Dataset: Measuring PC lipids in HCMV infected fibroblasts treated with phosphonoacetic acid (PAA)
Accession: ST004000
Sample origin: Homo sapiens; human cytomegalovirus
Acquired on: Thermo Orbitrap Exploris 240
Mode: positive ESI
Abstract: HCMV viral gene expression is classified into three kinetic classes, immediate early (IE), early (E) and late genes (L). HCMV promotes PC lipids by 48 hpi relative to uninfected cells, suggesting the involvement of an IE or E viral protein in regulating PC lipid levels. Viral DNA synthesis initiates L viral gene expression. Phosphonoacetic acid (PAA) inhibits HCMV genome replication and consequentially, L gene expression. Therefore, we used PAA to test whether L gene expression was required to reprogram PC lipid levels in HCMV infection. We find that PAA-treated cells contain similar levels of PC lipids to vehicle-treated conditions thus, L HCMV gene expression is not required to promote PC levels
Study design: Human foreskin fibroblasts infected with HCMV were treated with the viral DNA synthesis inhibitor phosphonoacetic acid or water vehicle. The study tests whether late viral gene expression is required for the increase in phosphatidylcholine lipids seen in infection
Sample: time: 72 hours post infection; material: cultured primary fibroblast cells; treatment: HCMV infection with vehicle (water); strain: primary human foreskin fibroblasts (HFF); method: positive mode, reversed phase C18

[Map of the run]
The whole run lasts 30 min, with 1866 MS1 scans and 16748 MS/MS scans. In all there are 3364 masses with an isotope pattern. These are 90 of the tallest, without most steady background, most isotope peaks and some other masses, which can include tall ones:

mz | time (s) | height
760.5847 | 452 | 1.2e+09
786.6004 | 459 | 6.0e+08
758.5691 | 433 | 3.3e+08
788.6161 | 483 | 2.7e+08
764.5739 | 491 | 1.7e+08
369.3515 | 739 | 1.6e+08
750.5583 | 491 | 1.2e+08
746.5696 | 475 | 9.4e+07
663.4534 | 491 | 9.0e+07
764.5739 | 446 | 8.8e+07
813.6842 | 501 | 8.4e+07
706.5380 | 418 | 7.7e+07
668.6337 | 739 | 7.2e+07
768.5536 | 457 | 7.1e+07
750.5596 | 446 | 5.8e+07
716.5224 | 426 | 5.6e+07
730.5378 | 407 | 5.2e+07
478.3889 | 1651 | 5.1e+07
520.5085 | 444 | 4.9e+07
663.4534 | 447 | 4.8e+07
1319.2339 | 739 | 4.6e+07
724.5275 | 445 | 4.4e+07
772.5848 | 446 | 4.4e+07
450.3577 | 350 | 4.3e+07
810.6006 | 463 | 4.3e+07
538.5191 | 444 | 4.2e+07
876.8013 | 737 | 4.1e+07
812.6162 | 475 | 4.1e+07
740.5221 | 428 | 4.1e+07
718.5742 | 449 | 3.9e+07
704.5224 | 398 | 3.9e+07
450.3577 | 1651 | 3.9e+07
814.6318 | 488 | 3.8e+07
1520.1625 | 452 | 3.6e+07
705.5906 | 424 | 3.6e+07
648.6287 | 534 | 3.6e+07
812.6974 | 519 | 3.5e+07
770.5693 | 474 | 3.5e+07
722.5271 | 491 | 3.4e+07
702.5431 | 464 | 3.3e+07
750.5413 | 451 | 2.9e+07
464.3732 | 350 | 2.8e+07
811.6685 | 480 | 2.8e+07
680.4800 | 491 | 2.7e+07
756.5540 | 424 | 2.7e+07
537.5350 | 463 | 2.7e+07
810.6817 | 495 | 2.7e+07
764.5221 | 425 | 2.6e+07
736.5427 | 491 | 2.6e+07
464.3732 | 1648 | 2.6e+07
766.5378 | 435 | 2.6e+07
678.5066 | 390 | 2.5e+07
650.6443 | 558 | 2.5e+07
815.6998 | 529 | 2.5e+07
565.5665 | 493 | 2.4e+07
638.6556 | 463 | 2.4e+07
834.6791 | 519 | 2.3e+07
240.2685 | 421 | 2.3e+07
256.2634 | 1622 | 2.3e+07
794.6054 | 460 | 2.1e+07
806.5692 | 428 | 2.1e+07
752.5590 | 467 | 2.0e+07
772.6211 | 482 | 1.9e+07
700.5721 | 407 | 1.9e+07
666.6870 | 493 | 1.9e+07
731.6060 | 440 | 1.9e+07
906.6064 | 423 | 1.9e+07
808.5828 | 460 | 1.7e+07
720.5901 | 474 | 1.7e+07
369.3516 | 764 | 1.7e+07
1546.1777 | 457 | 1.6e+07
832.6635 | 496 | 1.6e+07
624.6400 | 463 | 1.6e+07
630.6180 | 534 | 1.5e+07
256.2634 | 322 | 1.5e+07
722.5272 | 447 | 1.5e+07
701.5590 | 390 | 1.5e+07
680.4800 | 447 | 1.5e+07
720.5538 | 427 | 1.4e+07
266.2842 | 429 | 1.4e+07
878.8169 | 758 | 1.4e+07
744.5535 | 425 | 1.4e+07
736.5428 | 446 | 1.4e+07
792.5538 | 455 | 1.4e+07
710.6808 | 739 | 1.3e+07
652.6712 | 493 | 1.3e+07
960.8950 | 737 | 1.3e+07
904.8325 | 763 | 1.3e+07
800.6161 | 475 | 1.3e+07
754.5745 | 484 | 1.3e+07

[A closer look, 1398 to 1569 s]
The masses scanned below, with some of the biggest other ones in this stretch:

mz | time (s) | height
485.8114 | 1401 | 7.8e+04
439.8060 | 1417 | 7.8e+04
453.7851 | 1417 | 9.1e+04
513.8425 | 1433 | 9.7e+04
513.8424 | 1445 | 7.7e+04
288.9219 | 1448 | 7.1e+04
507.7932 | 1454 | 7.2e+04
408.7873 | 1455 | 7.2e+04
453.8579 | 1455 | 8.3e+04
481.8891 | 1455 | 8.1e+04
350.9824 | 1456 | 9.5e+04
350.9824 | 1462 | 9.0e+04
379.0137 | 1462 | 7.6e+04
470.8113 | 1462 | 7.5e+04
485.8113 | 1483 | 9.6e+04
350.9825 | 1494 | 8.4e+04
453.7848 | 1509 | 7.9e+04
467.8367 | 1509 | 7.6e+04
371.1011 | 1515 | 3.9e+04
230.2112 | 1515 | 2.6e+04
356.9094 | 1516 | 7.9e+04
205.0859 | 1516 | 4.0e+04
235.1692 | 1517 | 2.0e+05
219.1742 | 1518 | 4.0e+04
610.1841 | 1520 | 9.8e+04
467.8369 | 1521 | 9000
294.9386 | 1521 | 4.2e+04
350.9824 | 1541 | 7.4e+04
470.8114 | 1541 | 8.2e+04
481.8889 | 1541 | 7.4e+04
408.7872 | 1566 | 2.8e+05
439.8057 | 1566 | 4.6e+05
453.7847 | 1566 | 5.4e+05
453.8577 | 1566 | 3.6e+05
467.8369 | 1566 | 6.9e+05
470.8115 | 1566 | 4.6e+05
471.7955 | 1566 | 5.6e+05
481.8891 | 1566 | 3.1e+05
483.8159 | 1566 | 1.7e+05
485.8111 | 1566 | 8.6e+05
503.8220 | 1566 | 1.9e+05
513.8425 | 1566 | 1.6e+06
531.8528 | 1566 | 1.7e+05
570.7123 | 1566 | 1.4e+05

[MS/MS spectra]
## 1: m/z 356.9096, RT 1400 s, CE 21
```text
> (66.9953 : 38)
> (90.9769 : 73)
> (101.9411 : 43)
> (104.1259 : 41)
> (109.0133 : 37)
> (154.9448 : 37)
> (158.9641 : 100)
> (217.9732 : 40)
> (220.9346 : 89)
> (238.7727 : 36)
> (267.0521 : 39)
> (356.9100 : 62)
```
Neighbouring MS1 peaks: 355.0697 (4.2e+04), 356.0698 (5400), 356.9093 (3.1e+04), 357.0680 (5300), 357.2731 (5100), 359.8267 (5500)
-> Likely inorganic or metal-containing ion.

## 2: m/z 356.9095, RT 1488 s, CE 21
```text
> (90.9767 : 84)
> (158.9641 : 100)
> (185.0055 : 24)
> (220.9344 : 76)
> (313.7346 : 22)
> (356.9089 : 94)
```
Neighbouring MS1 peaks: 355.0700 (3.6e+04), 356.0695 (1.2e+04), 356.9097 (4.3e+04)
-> Likely inorganic or metal-containing ion.

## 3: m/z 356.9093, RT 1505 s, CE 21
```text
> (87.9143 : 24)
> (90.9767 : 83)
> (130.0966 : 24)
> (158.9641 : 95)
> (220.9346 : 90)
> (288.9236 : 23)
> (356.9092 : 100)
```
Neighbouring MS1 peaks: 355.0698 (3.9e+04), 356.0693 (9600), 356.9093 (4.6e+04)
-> Likely inorganic or metal-containing ion.

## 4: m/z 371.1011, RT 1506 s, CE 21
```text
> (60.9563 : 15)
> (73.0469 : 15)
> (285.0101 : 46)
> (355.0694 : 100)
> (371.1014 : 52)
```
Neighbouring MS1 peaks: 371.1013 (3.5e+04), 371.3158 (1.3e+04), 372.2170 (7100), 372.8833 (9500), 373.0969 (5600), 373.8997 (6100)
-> Likely siloxane background ion. A better scan would help confirm this.

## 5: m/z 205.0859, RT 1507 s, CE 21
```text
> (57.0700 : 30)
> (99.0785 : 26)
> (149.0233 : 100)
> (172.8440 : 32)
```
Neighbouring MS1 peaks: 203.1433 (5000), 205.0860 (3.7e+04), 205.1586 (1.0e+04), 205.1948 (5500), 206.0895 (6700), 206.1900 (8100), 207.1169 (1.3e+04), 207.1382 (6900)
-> The ion is C12H13O3+.
Annotated peaks: 57.0700 C4H9+; 149.0233 C8H5O3+ loss of C4H8

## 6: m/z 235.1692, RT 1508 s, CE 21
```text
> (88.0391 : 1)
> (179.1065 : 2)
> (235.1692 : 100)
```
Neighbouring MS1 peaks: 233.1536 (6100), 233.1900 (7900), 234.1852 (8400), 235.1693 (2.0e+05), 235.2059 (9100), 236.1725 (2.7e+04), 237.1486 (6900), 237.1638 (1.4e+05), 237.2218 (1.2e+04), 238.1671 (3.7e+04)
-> Tentatively 3,5-Ditert-butyl-4-hydroxybenzaldehyde, CC(C)(C)c1cc(C=O)cc(C(C)(C)C)c1O or a related isomer (C15H22O2, [M+H]+). A better scan would help confirm this.
Ranked candidates for C15H22O2 [M+H]+: 3,5-Ditert-butyl-4-hydroxybenzaldehyde, CC(C)(C)c1cc(C=O)cc(C(C)(C)C)c1O: 0.42; 3,5-Di-tert-butylsalicylaldehyde, CC(C)(C)c1cc(C=O)c(O)c(C(C)(C)C)c1: 0.07; 6-tert-butyl-2,2-dimethyl-3,4-dihydrochromen-7-ol, CC1(C)CCc2cc(C(C)(C)C)c(O)cc2O1: 0.03; not listed: 0.48
Annotated peaks: 179.1065 C11H15O2+ loss of C4H8; 235.1692 precursor

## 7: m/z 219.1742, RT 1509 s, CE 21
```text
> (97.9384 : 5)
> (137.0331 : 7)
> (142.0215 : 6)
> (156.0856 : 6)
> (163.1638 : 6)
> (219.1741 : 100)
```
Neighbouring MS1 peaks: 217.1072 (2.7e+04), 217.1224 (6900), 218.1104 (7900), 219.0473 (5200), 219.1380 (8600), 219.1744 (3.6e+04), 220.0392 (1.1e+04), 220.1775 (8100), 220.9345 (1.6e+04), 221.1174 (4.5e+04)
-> Tentative composition C15H23O+. A better scan would help confirm this.

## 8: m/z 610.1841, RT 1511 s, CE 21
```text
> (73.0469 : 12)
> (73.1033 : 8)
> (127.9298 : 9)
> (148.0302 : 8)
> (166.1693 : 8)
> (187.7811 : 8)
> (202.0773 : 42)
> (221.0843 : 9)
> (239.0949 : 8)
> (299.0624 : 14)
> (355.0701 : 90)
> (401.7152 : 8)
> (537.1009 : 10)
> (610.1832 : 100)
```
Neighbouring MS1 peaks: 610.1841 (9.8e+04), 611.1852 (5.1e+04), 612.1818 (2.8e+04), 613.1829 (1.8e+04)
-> Likely siloxane background ion. A better scan would help confirm this.

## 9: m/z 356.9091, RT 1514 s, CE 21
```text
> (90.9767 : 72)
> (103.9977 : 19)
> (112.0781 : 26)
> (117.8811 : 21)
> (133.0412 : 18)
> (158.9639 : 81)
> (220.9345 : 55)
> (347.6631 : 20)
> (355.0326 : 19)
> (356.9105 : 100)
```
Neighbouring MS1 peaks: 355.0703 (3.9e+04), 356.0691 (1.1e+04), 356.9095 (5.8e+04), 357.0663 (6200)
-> Likely inorganic or metal-containing ion.

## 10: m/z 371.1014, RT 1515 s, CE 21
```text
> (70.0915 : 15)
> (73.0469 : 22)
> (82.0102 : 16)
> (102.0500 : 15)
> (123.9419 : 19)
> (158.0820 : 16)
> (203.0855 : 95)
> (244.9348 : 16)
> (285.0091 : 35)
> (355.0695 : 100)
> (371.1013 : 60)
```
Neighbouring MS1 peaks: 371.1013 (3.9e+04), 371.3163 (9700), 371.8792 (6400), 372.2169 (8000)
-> Likely siloxane background ion.

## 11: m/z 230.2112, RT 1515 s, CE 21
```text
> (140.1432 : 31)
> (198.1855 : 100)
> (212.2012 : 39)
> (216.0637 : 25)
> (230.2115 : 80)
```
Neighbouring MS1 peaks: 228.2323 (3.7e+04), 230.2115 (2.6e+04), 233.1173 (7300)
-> C13H28NO2+; most likely C13H27NO2 as [M+H]+. No structure assigned.
Annotated peaks: 140.1432 C9H18N+ loss of C4H10O2; 198.1855 C12H24NO+ loss of CH4O; 212.2012 C13H26NO+ loss of H2O; 230.2115 precursor

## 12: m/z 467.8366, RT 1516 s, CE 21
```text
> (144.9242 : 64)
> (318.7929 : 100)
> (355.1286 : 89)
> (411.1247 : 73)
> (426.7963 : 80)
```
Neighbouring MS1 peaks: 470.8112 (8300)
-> Likely inorganic or metal-containing ion. A better scan would help confirm this.

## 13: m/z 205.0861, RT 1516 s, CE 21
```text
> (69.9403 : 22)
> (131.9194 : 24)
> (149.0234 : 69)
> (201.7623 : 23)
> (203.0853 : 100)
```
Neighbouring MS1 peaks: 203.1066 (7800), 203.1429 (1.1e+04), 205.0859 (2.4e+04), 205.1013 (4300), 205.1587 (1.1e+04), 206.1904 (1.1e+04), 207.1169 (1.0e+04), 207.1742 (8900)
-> Tentative composition C12H13O3+. A better scan would help confirm this.

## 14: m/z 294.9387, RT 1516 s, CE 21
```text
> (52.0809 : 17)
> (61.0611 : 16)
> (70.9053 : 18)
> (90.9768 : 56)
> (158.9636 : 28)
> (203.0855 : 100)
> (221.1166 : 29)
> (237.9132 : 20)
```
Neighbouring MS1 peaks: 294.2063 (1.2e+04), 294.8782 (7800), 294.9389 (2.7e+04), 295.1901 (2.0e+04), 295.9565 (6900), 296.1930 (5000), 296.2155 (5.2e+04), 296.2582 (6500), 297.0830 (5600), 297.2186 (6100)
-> Likely salt cluster ion. The spectrum may be mixed.

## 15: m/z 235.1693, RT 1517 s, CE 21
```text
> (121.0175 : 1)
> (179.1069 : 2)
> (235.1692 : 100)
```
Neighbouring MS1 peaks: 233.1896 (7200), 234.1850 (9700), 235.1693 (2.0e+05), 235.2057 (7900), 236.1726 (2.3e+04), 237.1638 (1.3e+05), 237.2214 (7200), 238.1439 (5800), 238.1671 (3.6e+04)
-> C15H23O2+; most likely C15H22O2 as [M+H]+. No structure assigned. A better scan would help confirm this.
Ranked candidates for C15H22O2 [M+H]+: 3,5-Ditert-butyl-4-hydroxybenzaldehyde, CC(C)(C)c1cc(C=O)cc(C(C)(C)C)c1O: 0.43; 3,5-Di-tert-butylsalicylaldehyde, CC(C)(C)c1cc(C=O)c(O)c(C(C)(C)C)c1: 0.14; 6-tert-butyl-2,2-dimethyl-3,4-dihydrochromen-7-ol, CC1(C)CCc2cc(C(C)(C)C)c(O)cc2O1: 0.06; not listed: 0.37
Annotated peaks: 179.1069 C11H15O2+ loss of C4H8; 235.1692 precursor

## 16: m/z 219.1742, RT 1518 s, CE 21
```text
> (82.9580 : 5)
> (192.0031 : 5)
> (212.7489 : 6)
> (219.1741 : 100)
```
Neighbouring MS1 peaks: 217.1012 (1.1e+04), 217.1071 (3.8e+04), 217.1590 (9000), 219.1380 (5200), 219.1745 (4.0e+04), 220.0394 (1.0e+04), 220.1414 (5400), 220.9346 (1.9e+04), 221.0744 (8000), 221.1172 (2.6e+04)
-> Tentative composition C15H23O+. A better scan would help confirm this.

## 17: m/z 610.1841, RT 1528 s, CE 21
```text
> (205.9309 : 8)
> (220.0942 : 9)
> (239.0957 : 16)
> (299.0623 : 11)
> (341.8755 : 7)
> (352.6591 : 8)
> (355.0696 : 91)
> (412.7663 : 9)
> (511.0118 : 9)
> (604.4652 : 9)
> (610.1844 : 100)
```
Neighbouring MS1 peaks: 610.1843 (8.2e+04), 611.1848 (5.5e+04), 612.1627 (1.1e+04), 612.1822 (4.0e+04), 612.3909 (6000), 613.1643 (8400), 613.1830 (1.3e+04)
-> Likely siloxane background ion. A better scan would help confirm this.

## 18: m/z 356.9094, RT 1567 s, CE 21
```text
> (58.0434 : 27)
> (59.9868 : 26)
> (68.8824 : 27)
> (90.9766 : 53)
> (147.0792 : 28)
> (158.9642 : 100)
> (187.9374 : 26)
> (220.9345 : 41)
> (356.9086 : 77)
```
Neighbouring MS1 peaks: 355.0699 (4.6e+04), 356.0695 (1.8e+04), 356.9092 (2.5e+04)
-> Likely inorganic or metal-containing ion.

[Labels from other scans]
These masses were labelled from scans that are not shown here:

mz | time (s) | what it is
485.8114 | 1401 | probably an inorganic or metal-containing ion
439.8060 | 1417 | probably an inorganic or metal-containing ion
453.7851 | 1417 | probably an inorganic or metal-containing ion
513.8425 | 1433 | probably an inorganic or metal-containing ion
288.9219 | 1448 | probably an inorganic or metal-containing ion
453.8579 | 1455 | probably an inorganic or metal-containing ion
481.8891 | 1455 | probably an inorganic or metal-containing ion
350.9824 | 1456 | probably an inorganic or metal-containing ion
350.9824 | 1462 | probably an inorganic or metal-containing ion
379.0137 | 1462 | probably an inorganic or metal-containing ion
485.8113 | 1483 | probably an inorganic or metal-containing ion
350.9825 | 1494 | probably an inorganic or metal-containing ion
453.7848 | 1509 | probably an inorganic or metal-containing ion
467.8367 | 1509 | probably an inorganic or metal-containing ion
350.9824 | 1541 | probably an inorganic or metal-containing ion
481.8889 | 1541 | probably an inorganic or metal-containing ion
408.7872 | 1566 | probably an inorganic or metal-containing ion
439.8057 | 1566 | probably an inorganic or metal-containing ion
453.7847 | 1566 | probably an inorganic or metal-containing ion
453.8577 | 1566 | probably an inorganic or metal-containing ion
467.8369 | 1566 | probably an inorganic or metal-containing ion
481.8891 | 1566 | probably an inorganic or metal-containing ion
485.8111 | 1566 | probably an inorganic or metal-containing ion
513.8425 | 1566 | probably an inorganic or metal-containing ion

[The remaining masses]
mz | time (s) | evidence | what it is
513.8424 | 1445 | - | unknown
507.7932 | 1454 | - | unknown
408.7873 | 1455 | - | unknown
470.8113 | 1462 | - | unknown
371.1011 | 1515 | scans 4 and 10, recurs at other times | probably a siloxane background ion (perhaps background, or a peak's tail)
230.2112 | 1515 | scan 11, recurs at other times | probably C13H27NO2 [M+H]+ (perhaps background, or a peak's tail)
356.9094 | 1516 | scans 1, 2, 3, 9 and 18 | probably an inorganic or metal-containing ion
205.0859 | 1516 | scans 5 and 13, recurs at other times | C12H13O3+ (perhaps background, or a peak's tail)
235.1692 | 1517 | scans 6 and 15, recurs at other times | tentatively 3,5-Ditert-butyl-4-hydroxybenzaldehyde or an isomer, C15H22O2 [M+H]+, usually a lab contaminant (perhaps background, or a peak's tail)
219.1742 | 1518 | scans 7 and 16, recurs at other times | tentatively C15H23O+ (perhaps background, or a peak's tail)
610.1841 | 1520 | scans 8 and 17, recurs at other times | probably a siloxane background ion (perhaps background, or a peak's tail)
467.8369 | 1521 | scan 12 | probably an inorganic or metal-containing ion
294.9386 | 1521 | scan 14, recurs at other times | probably a salt cluster ion (perhaps background, or a peak's tail)
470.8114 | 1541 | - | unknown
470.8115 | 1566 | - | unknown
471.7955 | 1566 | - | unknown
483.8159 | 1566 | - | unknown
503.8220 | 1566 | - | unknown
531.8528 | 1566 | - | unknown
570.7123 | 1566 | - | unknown